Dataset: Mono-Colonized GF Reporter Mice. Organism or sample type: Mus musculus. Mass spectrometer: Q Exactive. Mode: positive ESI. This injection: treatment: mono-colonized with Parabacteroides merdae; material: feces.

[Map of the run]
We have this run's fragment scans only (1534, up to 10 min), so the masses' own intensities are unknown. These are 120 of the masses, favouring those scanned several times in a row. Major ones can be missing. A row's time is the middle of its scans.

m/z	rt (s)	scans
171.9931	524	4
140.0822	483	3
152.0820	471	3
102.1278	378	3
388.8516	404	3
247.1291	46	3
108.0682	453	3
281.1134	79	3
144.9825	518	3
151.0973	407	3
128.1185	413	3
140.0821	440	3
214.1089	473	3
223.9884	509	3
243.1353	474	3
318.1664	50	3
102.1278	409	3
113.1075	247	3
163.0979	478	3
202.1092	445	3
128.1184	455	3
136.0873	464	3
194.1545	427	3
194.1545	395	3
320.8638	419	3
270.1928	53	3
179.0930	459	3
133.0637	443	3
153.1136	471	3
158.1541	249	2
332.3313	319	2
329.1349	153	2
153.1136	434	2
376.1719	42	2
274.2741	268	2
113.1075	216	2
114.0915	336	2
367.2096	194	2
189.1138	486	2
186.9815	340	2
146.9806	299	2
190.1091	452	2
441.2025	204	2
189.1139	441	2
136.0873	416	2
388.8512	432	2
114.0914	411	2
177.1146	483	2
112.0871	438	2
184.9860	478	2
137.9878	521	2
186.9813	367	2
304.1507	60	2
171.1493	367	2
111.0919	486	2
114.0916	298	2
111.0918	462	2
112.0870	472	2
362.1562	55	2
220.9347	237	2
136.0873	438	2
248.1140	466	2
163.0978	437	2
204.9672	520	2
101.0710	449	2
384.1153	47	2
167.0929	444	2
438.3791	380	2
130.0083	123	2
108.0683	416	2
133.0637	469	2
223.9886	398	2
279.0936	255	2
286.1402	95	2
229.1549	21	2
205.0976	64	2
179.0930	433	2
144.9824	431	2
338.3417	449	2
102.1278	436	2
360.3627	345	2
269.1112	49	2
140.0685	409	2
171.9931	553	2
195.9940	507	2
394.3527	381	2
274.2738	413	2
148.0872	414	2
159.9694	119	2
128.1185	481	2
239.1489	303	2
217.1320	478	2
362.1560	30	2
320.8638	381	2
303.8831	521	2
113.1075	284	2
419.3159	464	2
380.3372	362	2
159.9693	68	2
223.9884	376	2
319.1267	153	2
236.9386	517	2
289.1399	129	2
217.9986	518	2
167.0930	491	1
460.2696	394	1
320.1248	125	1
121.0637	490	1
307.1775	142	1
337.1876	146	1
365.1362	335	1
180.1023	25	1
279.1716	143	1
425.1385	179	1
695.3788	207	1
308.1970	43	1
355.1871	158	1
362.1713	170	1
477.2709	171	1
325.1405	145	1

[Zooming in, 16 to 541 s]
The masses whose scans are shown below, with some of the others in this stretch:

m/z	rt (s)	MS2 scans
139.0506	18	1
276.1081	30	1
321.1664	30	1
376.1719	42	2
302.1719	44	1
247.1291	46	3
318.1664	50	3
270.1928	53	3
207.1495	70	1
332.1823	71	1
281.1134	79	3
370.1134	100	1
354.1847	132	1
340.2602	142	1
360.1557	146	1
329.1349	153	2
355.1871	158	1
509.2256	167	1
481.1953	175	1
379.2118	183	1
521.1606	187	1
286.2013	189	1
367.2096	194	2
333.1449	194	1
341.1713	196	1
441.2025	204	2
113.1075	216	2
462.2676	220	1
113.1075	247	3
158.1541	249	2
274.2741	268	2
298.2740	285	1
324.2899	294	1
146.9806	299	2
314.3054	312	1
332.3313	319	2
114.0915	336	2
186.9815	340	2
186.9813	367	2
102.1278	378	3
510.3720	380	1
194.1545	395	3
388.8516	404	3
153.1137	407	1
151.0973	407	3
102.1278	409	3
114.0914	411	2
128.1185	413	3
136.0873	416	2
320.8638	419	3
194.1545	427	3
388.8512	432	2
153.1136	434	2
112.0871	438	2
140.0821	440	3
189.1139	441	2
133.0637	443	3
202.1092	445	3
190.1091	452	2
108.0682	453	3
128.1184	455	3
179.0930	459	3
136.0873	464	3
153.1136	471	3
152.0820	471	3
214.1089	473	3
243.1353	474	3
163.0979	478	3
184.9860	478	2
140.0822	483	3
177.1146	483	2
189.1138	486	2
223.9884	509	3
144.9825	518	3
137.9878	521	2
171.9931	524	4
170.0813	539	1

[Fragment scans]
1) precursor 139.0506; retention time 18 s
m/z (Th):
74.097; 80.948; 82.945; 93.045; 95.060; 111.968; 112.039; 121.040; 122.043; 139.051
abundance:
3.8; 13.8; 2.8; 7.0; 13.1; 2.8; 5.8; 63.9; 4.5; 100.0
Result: Tentative: Urocanic acid (C6H6N2O2, [M+H]+), O=C(O)C=Cc1c[nH]cn1, or a close isomer. Class: Organoheterocyclic compounds > Azoles.
Assigned peaks: 93.045 C5H5N2+; 95.060 C5H7N2+; 121.040 C6H5N2O+; 139.051 C6H7N2O2+ precursor

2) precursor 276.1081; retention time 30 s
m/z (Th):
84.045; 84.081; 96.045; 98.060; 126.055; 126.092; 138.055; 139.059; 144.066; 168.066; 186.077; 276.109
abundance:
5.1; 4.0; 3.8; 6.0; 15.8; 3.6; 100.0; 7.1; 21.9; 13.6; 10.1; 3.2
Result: The ion is C11H18NO7+. Likely class: Organooxygen compounds.
Assigned peaks: 84.045 C4H6NO+; 84.081 C5H10N+; 98.060 C5H8NO+; 126.055 C6H8NO2+; 138.055 C7H8NO2+; 144.066 C6H10NO3+; 168.066 C8H10NO3+; 186.077 C8H12NO4+; 276.109 C11H18NO7+ precursor

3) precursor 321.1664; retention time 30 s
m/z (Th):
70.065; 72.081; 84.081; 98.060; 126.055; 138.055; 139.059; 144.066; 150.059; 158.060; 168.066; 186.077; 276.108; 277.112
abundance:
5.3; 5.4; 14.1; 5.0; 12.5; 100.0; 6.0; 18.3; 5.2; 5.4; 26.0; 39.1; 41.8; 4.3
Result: The ion is C13H25N2O7+. Likely class: Organooxygen compounds.
Assigned peaks: 70.065 C4H8N+; 72.081 C4H10N+; 84.081 C5H10N+; 98.060 C5H8NO+; 126.055 C6H8NO2+; 138.055 C7H8NO2+; 144.066 C6H10NO3+; 158.060 C10H8NO+; 168.066 C8H10NO3+; 186.077 C8H12NO4+; 276.108 C11H18NO7+

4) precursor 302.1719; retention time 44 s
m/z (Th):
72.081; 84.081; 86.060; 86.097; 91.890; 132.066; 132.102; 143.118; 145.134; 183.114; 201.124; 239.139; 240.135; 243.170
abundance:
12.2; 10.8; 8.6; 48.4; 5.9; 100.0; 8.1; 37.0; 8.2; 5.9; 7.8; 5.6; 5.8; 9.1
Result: C13H24N3O5+; most likely C13H23N3O5 as [M+H]+. No structure assigned. Likely class: Carboxylic acids and derivatives.
Ranked candidates for C13H23N3O5 [M+H]+: 27% CC(C)CC(NC(=O)CN)C(=O)N1CC(O)CC1C(=O)O; 6% CCC(C)C(NC(=O)CN)C(=O)N1CC(O)CC1C(=O)O (in silico); 67% something else
Assigned peaks: 72.081 C4H10N+; 84.081 C5H10N+; 86.060 C4H8NO+; 86.097 C5H12N+; 132.066 C5H10NO3+; 132.102 C6H14NO2+; 143.118 C7H15N2O+; 145.134 C7H17N2O+; 183.114 C9H15N2O2+; 201.124 C9H17N2O3+; 239.139 C12H19N2O3+; 240.135 C11H18N3O3+; 243.170 C12H23N2O3+

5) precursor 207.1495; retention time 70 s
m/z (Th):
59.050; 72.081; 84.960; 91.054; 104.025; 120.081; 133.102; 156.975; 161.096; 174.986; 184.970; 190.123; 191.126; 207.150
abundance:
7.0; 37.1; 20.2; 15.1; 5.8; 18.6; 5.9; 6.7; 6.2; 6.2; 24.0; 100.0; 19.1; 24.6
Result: C12H19N2O+; most likely C12H18N2O as [M+H]+. No structure assigned. Likely class: Benzene and substituted derivatives.
Ranked candidates for C12H18N2O [M+H]+: 22% N-(4-aminobutyl)-2-phenylacetamide, NCCCCNC(=O)Cc1ccccc1 (in silico); 78% something else
Assigned peaks: 59.050 C3H7O+; 72.081 C4H10N+; 91.054 C7H7+; 120.081 C8H10N+; 133.102 C10H13+; 161.096 C11H13O+; 190.123 C12H16NO+; 207.150 C12H19N2O+ precursor

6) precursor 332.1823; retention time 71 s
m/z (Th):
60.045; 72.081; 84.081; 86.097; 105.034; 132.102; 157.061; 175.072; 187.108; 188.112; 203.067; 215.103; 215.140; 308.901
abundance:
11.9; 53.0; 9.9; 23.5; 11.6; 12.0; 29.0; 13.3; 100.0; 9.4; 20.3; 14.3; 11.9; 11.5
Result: C14H26N3O6+; most likely C14H25N3O6 as [M+H]+. No structure assigned.
Ranked candidates for C14H25N3O6 [M+H]+: 5% Val-Asp-Val, CC(C)C(N)C(=O)NC(CC(=O)O)C(=O)NC(C(=O)O)C(C)C; 5% Asp-Val-Val, CC(C)C(NC(=O)C(NC(=O)C(N)CC(=O)O)C(C)C)C(=O)O; 90% something else
Assigned peaks: 60.045 C2H6NO+; 72.081 C4H10N+; 84.081 C5H10N+; 86.097 C5H12N+; 105.034 C7H5O+; 132.102 C6H14NO2+; 157.061 C6H9N2O3+; 175.072 C6H11N2O4+; 187.108 C8H15N2O3+; 203.067 C7H11N2O5+; 215.103 C9H15N2O4+; 215.140 C10H19N2O3+

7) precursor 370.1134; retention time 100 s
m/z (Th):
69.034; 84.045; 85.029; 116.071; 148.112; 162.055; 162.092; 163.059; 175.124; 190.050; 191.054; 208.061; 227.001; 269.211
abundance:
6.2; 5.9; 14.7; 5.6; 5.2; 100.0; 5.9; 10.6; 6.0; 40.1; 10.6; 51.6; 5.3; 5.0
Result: C16H20NO9+; most likely C16H19NO9 as [M+H]+. No structure assigned.
Ranked candidates for C16H19NO9 [M+H]+: 14% 7-hydroxy-2-oxindole-3-acetic acid beta-glucoside, O=C(O)CC1C(=O)Nc2c(OC3OC(CO)C(O)C(O)C3O)cccc21; 86% something else
Assigned peaks: 69.034 C4H5O+; 84.045 C4H6NO+; 85.029 C4H5O2+; 116.071 C5H10NO2+; 148.112 C10H14N+; 162.055 C9H8NO2+; 162.092 C10H12NO+; 190.050 C10H8NO3+; 208.061 C10H10NO4+

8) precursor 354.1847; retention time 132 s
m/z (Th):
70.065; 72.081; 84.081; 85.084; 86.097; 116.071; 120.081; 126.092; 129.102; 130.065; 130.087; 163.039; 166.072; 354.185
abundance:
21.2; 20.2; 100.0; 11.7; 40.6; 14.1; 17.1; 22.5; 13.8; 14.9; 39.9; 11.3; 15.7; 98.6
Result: The ion is C17H28N3O3S+. This scan alone may not settle the call.
Assigned peaks: 70.065 C4H8N+; 72.081 C4H10N+; 84.081 C5H10N+; 86.097 C5H12N+; 116.071 C5H10NO2+; 120.081 C8H10N+; 126.092 C7H12NO+; 129.102 C6H13N2O+; 130.065 C9H8N+; 130.087 C6H12NO2+; 163.039 C9H7O3+; 354.185 C17H28N3O3S+ precursor

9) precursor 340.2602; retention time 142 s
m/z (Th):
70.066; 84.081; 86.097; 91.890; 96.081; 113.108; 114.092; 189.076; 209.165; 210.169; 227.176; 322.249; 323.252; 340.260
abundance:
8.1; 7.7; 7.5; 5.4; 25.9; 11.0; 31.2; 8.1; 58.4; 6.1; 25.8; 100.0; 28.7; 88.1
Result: Ion formula probably C18H34N3O3+.
Ranked candidates for C18H33N3O3 [M+H]+: 38% O=C1CCCCCNC(=O)CCCCCNC(=O)CCCCCN1; 62% something else
Assigned peaks: 70.066 C4H8N+; 84.081 C5H10N+; 86.097 C5H12N+; 96.081 C6H10N+; 113.108 C6H13N2+; 114.092 C6H12NO+; 209.165 C12H21N2O+; 227.176 C12H23N2O2+; 322.249 C18H32N3O2+; 340.260 C18H34N3O3+ precursor

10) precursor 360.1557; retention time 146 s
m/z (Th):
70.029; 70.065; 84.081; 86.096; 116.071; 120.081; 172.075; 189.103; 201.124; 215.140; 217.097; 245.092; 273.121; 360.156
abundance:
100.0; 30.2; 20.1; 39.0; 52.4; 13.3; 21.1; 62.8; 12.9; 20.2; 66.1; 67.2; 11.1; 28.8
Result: The ion is C18H22N3O5+. This ion alone may not settle the call.
Assigned peaks: 70.029 C3H4NO+; 70.065 C4H8N+; 84.081 C5H10N+; 86.096 C5H12N+; 116.071 C5H10NO2+; 120.081 C8H10N+; 172.075 C11H10NO+; 189.103 C11H13N2O+; 201.124 C9H17N2O3+; 217.097 C12H13N2O2+; 245.092 C13H13N2O3+; 360.156 C18H22N3O5+ precursor

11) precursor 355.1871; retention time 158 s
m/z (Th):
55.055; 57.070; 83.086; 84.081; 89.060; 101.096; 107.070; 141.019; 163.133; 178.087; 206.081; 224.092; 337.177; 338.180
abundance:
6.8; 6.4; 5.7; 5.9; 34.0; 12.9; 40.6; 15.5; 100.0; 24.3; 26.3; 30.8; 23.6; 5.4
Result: Ion formula probably C17H27N2O6+.
Assigned peaks: 55.055 C4H7+; 57.070 C4H9+; 83.086 C6H11+; 84.081 C5H10N+; 89.060 C4H9O2+; 101.096 C6H13O+; 107.070 C4H11O3+; 141.019 C6H5O4+; 163.133 C8H19O3+; 178.087 C10H12NO2+; 206.081 C11H12NO3+; 224.092 C11H14NO4+; 337.177 C17H25N2O5+

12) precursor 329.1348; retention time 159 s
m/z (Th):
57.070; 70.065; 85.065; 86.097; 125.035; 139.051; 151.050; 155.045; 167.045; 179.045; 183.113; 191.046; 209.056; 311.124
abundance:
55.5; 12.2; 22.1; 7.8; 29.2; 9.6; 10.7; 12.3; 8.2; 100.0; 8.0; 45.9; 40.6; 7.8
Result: C14H21N2O7+; most likely C14H20N2O7 as [M+H]+. No structure assigned.
Assigned peaks: 57.070 C4H9+; 70.065 C4H8N+; 85.065 C5H9O+; 86.097 C5H12N+; 125.035 C5H5N2O2+; 139.051 C6H7N2O2+; 151.050 C7H7N2O2+; 155.045 C6H7N2O3+; 167.045 C7H7N2O3+; 179.045 C8H7N2O3+; 183.113 C9H15N2O2+; 209.056 C9H9N2O4+; 311.124 C14H19N2O6+

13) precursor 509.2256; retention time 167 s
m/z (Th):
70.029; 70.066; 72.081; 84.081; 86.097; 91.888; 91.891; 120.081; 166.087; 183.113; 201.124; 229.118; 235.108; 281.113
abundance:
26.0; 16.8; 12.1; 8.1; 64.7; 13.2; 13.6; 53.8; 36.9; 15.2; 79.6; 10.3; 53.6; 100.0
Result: C23H33N4O9+; most likely C23H32N4O9 as [M+H]+. No structure assigned. Likely class: Polypeptides.
Assigned peaks: 70.029 C3H4NO+; 70.066 C4H8N+; 72.081 C4H10N+; 84.081 C5H10N+; 86.097 C5H12N+; 120.081 C8H10N+; 166.087 C9H12NO2+; 183.113 C9H15N2O2+; 201.124 C9H17N2O3+; 229.118 C10H17N2O4+; 235.108 C12H15N2O3+; 281.113 C13H17N2O5+

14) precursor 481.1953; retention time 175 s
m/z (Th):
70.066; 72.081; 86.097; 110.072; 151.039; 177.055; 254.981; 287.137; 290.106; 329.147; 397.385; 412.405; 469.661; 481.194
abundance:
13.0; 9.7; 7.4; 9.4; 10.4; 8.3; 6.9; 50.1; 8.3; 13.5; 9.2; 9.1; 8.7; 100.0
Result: Ion formula probably C24H30N2NaO7+. Likely class: Cinnamic acids and derivatives. This ion alone may not settle the call.
Assigned peaks: 70.066 C4H8N+; 72.081 C4H10N+; 86.097 C5H12N+; 151.039 C8H7O3+; 177.055 C10H9O3+; 287.137 C14H20N2NaO3+; 329.147 C16H22N2NaO4+; 481.194 C24H30N2NaO7+ precursor

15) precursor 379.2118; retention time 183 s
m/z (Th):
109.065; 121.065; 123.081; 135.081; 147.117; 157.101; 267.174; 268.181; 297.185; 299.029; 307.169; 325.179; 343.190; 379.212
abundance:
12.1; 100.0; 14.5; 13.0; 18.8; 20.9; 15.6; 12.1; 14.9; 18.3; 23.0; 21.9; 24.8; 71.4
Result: C21H31O6+; most likely C21H30O6 as [M+H]+. No structure assigned. Likely class: Steroids and steroid derivatives.
Ranked candidates for C21H30O6 [M+H]+: 14% CC12CCC(=O)C=C1CCC1C2C(O)CC2(C)C1CCC2(O)C(=O)C(O)O; 8% 18-hydroxycortisol, CC12CCC(=O)C=C1CCC1C2C(O)CC2(CO)C1CCC2(O)C(=O)CO; 5% CC12CCC(=O)C=C1CC(O)C1C2C(O)CC2(C)C1CCC2(O)C(=O)CO; 5% CC12CCC(=O)C=C1CCC1C2C(O)CC23COC(O)(CO)C2(O)CCC13; 4% CC12CCC(=O)C=C1CCC1C2C(O)CC2(C)C(O)(C(=O)CO)CCC12O; 64% something else
Assigned peaks: 109.065 C7H9O+; 121.065 C8H9O+; 123.081 C8H11O+; 135.081 C9H11O+; 147.117 C11H15+; 157.101 C12H13+; 267.174 C19H23O+; 268.181 C19H24O+•; 297.185 C20H25O2+; 307.169 C21H23O2+; 325.179 C21H25O3+; 343.190 C21H27O4+; 379.212 C21H31O6+ precursor

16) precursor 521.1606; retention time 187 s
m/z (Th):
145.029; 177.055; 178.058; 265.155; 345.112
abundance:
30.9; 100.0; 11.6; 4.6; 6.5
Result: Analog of Diferuloyl putrescine (COc1cc(C=CC(=O)NCCCCNC(=O)C=Cc2ccc(O)c(OC)c2)ccc1O); mass difference +79.9568, +O3S. That gives C24H28N2O9S ([M+H]+). Treat the relationship as a lead only.
Assigned peaks: 145.029 C9H5O2+; 177.055 C10H9O3+; 265.155 C14H21N2O3+

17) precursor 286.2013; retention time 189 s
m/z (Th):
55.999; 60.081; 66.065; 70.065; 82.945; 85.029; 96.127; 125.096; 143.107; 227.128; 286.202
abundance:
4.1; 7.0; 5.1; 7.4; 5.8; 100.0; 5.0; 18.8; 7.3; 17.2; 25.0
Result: The ion is C15H28NO4+. Likely class: Fatty Acyls.
Assigned peaks: 60.081 C3H10N+; 70.065 C4H8N+; 85.029 C4H5O2+; 125.096 C8H13O+; 143.107 C8H15O2+; 227.128 C12H19O4+; 286.202 C15H28NO4+ precursor

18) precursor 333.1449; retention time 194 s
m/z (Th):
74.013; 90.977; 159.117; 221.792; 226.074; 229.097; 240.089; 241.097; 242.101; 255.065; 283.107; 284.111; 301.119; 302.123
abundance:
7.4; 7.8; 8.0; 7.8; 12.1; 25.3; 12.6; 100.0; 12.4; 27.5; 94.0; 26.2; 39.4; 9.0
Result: C17H21N2O5+; most likely C17H20N2O5 as [M+H]+. No structure assigned.
Assigned peaks: 159.117 C12H15+; 226.074 C13H10N2O2+•; 229.097 C13H13N2O2+; 240.089 C14H12N2O2+•; 241.097 C14H13N2O2+; 255.065 C15H11O4+; 283.107 C16H15N2O3+; 301.119 C16H17N2O4+

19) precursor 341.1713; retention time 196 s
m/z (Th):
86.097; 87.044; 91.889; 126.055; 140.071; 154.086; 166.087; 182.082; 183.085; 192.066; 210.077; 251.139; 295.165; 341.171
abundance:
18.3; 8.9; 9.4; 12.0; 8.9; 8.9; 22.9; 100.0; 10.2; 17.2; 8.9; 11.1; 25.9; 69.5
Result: The ion is C16H25N2O6+. Likely class: Carboxylic acids and derivatives.
Assigned peaks: 86.097 C5H12N+; 87.044 C4H7O2+; 126.055 C6H8NO2+; 140.071 C7H10NO2+; 154.086 C8H12NO2+; 166.087 C9H12NO2+; 182.082 C9H12NO3+; 192.066 C10H10NO3+; 210.077 C10H12NO4+; 251.139 C13H19N2O3+; 295.165 C15H23N2O4+; 341.171 C16H25N2O6+ precursor

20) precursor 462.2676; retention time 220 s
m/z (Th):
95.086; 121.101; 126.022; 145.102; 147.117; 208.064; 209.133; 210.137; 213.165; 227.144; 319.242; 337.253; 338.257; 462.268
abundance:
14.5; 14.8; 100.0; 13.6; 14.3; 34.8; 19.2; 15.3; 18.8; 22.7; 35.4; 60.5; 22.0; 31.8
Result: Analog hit: a known compound | CC(CCC(=O)NCCS(=O)(=O)O)C1CCC2C3CCC4CCCCC4(C)C3CC(O)C12C | [M+H-H2O]+ | delta -4.0313 | -H4. Ion formula C26H40NO4S+. Treat the relationship as a lead only.
Assigned peaks: 95.086 C7H11+; 121.101 C9H13+; 126.022 C2H8NO3S+; 145.102 C11H13+; 147.117 C11H15+; 208.064 C7H14NO4S+; 209.133 C16H17+; 213.165 C16H21+; 227.144 C16H19O+; 319.242 C24H31+; 337.253 C24H33O+; 462.268 C26H40NO4S+ precursor

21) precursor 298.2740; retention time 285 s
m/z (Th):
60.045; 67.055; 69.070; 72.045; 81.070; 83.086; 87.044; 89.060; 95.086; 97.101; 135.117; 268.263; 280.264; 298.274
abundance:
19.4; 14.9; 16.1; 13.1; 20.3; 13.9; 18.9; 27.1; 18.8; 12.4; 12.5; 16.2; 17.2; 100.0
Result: The ion is C18H36NO2+.
Assigned peaks: 60.045 C2H6NO+; 67.055 C5H7+; 69.070 C5H9+; 72.045 C3H6NO+; 81.070 C6H9+; 83.086 C6H11+; 87.044 C4H7O2+; 95.086 C7H11+; 97.101 C7H13+; 135.117 C10H15+; 268.263 C17H34NO+; 280.264 C18H34NO+; 298.274 C18H36NO2+ precursor

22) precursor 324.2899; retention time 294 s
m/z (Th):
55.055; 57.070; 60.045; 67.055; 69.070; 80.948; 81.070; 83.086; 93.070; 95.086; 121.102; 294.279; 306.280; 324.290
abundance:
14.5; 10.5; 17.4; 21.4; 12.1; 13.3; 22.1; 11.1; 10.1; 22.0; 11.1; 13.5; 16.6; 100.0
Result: The ion is C20H38NO2+.
Assigned peaks: 55.055 C4H7+; 57.070 C4H9+; 60.045 C2H6NO+; 67.055 C5H7+; 69.070 C5H9+; 81.070 C6H9+; 83.086 C6H11+; 93.070 C7H9+; 95.086 C7H11+; 121.102 C9H13+; 294.279 C19H36NO+; 306.280 C20H36NO+; 324.290 C20H38NO2+ precursor

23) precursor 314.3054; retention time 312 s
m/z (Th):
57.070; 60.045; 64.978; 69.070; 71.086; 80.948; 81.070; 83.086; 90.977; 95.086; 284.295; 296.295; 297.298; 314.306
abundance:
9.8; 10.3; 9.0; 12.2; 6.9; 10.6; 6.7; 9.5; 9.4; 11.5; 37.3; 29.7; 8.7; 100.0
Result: The ion is C19H40NO2+.
Ranked candidates for C19H39NO2 [M+H]+: 8% N-(hydroxymethyl)octadecanamide, CCCCCCCCCCCCCCCCCC(=O)NCO; 92% something else
Assigned peaks: 57.070 C4H9+; 60.045 C2H6NO+; 69.070 C5H9+; 71.086 C5H11+; 81.070 C6H9+; 83.086 C6H11+; 95.086 C7H11+; 284.295 C18H38NO+; 296.295 C19H38NO+; 314.306 C19H40NO2+ precursor

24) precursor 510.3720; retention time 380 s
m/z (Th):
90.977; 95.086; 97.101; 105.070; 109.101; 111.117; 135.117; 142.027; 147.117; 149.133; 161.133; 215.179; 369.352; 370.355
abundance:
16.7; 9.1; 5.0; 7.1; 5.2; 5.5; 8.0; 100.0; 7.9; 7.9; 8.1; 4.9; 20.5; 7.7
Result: [M+H]+ of C29H52NO4P; a weak lead is CC(C)CCCC(C)C1CCC2C3CC=C4CC(OP(=O)(O)OCCN)CCC4(C)C3CCC12C or something close to it. Likely class: Steroids and steroid derivatives.
Assigned peaks: 95.086 C7H11+; 97.101 C7H13+; 105.070 C8H9+; 109.101 C8H13+; 111.117 C8H15+; 135.117 C10H15+; 142.027 C2H9NO4P+; 147.117 C11H15+; 149.133 C11H17+; 161.133 C12H17+; 215.179 C16H23+; 369.352 C27H45+

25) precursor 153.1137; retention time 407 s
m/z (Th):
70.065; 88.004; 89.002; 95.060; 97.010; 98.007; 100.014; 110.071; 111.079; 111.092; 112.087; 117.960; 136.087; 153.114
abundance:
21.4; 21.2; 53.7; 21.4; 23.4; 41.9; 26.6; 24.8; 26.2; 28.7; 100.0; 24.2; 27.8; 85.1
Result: Ion formula probably C7H13N4+.
Assigned peaks: 70.065 C4H8N+; 95.060 C5H7N2+; 110.071 C5H8N3+; 111.092 C6H11N2+; 112.087 C5H10N3+; 136.087 C7H10N3+; 153.114 C7H13N4+ precursor

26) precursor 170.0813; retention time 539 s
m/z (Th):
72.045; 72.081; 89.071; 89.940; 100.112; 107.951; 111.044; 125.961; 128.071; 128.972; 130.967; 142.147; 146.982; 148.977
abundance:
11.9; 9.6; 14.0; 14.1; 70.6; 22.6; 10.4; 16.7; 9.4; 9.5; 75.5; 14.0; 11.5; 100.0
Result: Ion formula probably C8H12NO3+. This ion alone may not settle the call. Much of the strong signal is not assigned to this ion.

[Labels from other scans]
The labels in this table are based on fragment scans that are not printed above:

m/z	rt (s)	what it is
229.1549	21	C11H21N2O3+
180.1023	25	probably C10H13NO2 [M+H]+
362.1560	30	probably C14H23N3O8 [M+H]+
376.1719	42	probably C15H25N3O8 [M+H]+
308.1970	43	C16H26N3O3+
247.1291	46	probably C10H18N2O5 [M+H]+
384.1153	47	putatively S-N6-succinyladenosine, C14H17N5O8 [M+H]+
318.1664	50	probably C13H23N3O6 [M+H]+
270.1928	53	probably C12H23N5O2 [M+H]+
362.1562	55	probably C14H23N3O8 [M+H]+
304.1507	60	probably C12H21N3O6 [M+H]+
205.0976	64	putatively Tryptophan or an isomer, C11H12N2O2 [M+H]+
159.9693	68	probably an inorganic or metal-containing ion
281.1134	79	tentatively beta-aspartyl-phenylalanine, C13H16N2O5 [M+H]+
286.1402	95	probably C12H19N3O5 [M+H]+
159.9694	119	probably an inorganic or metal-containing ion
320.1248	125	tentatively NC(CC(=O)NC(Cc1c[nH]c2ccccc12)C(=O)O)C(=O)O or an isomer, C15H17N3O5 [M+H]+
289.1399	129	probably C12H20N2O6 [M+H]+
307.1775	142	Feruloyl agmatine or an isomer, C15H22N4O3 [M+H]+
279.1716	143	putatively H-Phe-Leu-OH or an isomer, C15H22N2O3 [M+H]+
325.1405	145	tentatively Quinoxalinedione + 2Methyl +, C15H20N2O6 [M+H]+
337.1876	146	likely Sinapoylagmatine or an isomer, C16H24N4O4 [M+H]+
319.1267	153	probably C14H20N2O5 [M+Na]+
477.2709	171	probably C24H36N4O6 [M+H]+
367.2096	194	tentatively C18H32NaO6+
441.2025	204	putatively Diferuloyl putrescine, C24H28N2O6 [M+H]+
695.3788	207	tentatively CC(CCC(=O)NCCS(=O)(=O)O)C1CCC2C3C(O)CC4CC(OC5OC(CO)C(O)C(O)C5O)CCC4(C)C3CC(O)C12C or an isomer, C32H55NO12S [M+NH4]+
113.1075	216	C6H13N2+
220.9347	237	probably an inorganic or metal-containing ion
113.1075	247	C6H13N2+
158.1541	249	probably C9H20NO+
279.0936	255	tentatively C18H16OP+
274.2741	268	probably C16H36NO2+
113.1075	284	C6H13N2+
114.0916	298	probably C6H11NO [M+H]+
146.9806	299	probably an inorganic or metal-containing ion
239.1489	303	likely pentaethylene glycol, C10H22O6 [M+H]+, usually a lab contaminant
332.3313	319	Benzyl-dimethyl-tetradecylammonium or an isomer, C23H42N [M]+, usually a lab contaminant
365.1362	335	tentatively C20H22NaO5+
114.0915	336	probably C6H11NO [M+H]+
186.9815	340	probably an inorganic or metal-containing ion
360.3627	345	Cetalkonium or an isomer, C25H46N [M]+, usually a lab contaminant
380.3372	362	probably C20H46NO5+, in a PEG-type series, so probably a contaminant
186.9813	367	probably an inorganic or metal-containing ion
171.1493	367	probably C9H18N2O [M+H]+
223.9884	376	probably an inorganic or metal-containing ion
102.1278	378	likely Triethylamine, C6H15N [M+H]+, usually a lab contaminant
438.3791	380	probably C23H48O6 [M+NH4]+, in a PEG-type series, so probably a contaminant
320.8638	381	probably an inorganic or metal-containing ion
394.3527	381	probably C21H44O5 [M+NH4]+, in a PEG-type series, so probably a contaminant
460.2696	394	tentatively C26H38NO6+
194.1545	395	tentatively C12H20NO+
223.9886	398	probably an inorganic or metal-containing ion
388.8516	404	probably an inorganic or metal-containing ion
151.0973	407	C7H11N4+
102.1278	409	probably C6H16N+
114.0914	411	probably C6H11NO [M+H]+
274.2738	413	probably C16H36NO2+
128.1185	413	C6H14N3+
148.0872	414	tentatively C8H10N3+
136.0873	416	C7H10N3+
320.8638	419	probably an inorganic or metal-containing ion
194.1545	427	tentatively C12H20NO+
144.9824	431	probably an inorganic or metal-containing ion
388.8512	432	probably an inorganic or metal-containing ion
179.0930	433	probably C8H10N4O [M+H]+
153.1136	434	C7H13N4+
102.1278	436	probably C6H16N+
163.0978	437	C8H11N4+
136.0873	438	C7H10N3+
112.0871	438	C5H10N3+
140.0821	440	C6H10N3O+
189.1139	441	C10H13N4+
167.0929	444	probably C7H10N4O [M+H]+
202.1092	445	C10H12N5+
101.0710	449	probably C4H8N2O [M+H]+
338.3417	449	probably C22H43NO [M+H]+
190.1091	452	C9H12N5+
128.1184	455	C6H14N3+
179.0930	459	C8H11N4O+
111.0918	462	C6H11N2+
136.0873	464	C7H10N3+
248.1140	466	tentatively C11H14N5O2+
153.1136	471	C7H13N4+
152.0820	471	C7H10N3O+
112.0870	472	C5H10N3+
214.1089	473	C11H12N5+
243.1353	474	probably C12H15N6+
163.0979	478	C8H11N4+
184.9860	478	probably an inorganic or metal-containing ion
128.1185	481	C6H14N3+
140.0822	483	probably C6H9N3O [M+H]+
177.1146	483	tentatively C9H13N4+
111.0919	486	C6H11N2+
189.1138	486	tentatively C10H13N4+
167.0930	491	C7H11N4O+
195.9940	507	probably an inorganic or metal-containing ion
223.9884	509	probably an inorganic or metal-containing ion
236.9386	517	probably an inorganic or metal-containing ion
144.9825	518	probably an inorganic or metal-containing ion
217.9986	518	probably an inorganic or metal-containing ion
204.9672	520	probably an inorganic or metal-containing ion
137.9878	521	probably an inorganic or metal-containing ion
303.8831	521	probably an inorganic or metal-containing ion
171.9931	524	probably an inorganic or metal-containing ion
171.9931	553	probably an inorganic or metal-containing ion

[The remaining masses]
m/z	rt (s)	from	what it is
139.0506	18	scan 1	tentatively Urocanic acid or an isomer, C6H6N2O2 [M+H]+
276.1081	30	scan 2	C11H18NO7+
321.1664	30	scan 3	C13H25N2O7+
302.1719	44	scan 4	probably C13H23N3O5 [M+H]+
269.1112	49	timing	probably [M+Na]+ of the molecule that gives 247.1291 (C10H18N2O5)
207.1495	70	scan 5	probably C12H18N2O [M+H]+
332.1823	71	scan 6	probably C14H25N3O6 [M+H]+
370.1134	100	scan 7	probably C16H19NO9 [M+H]+
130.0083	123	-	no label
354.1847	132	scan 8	probably C17H28N3O3S+
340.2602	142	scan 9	tentatively C18H34N3O3+
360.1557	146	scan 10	probably C18H22N3O5+
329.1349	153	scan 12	probably C14H20N2O7 [M+H]+
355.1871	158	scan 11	tentatively C17H27N2O6+
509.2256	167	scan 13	probably C23H32N4O9 [M+H]+
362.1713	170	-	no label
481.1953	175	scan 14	tentatively C24H30N2NaO7+
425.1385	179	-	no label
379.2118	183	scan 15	probably C21H30O6 [M+H]+
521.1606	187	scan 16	probably C24H28N2O9S [M+H]+
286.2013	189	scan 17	C15H28NO4+
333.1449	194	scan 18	probably C17H20N2O5 [M+H]+
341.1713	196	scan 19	C16H25N2O6+
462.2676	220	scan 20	C26H40NO4S+
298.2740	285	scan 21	C18H36NO2+
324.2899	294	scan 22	C20H38NO2+
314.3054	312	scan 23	C19H40NO2+
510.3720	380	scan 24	tentatively CC(C)CCCC(C)C1CCC2C3CC=C4CC(OP(=O)(O)OCCN)CCC4(C)C3CCC12C or an isomer, C29H52NO4P [M+H]+
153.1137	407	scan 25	tentatively C7H13N4+
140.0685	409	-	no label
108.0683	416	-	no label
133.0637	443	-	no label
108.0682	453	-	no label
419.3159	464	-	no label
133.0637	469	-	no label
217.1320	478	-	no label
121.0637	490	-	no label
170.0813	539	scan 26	tentatively C8H12NO3+ (the spectrum may be mixed)

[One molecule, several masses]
- At 46 s, 2 masses probably come from one molecule, C10H18N2O5: 247.1291 [M+H]+ and 269.1112 [M+Na]+.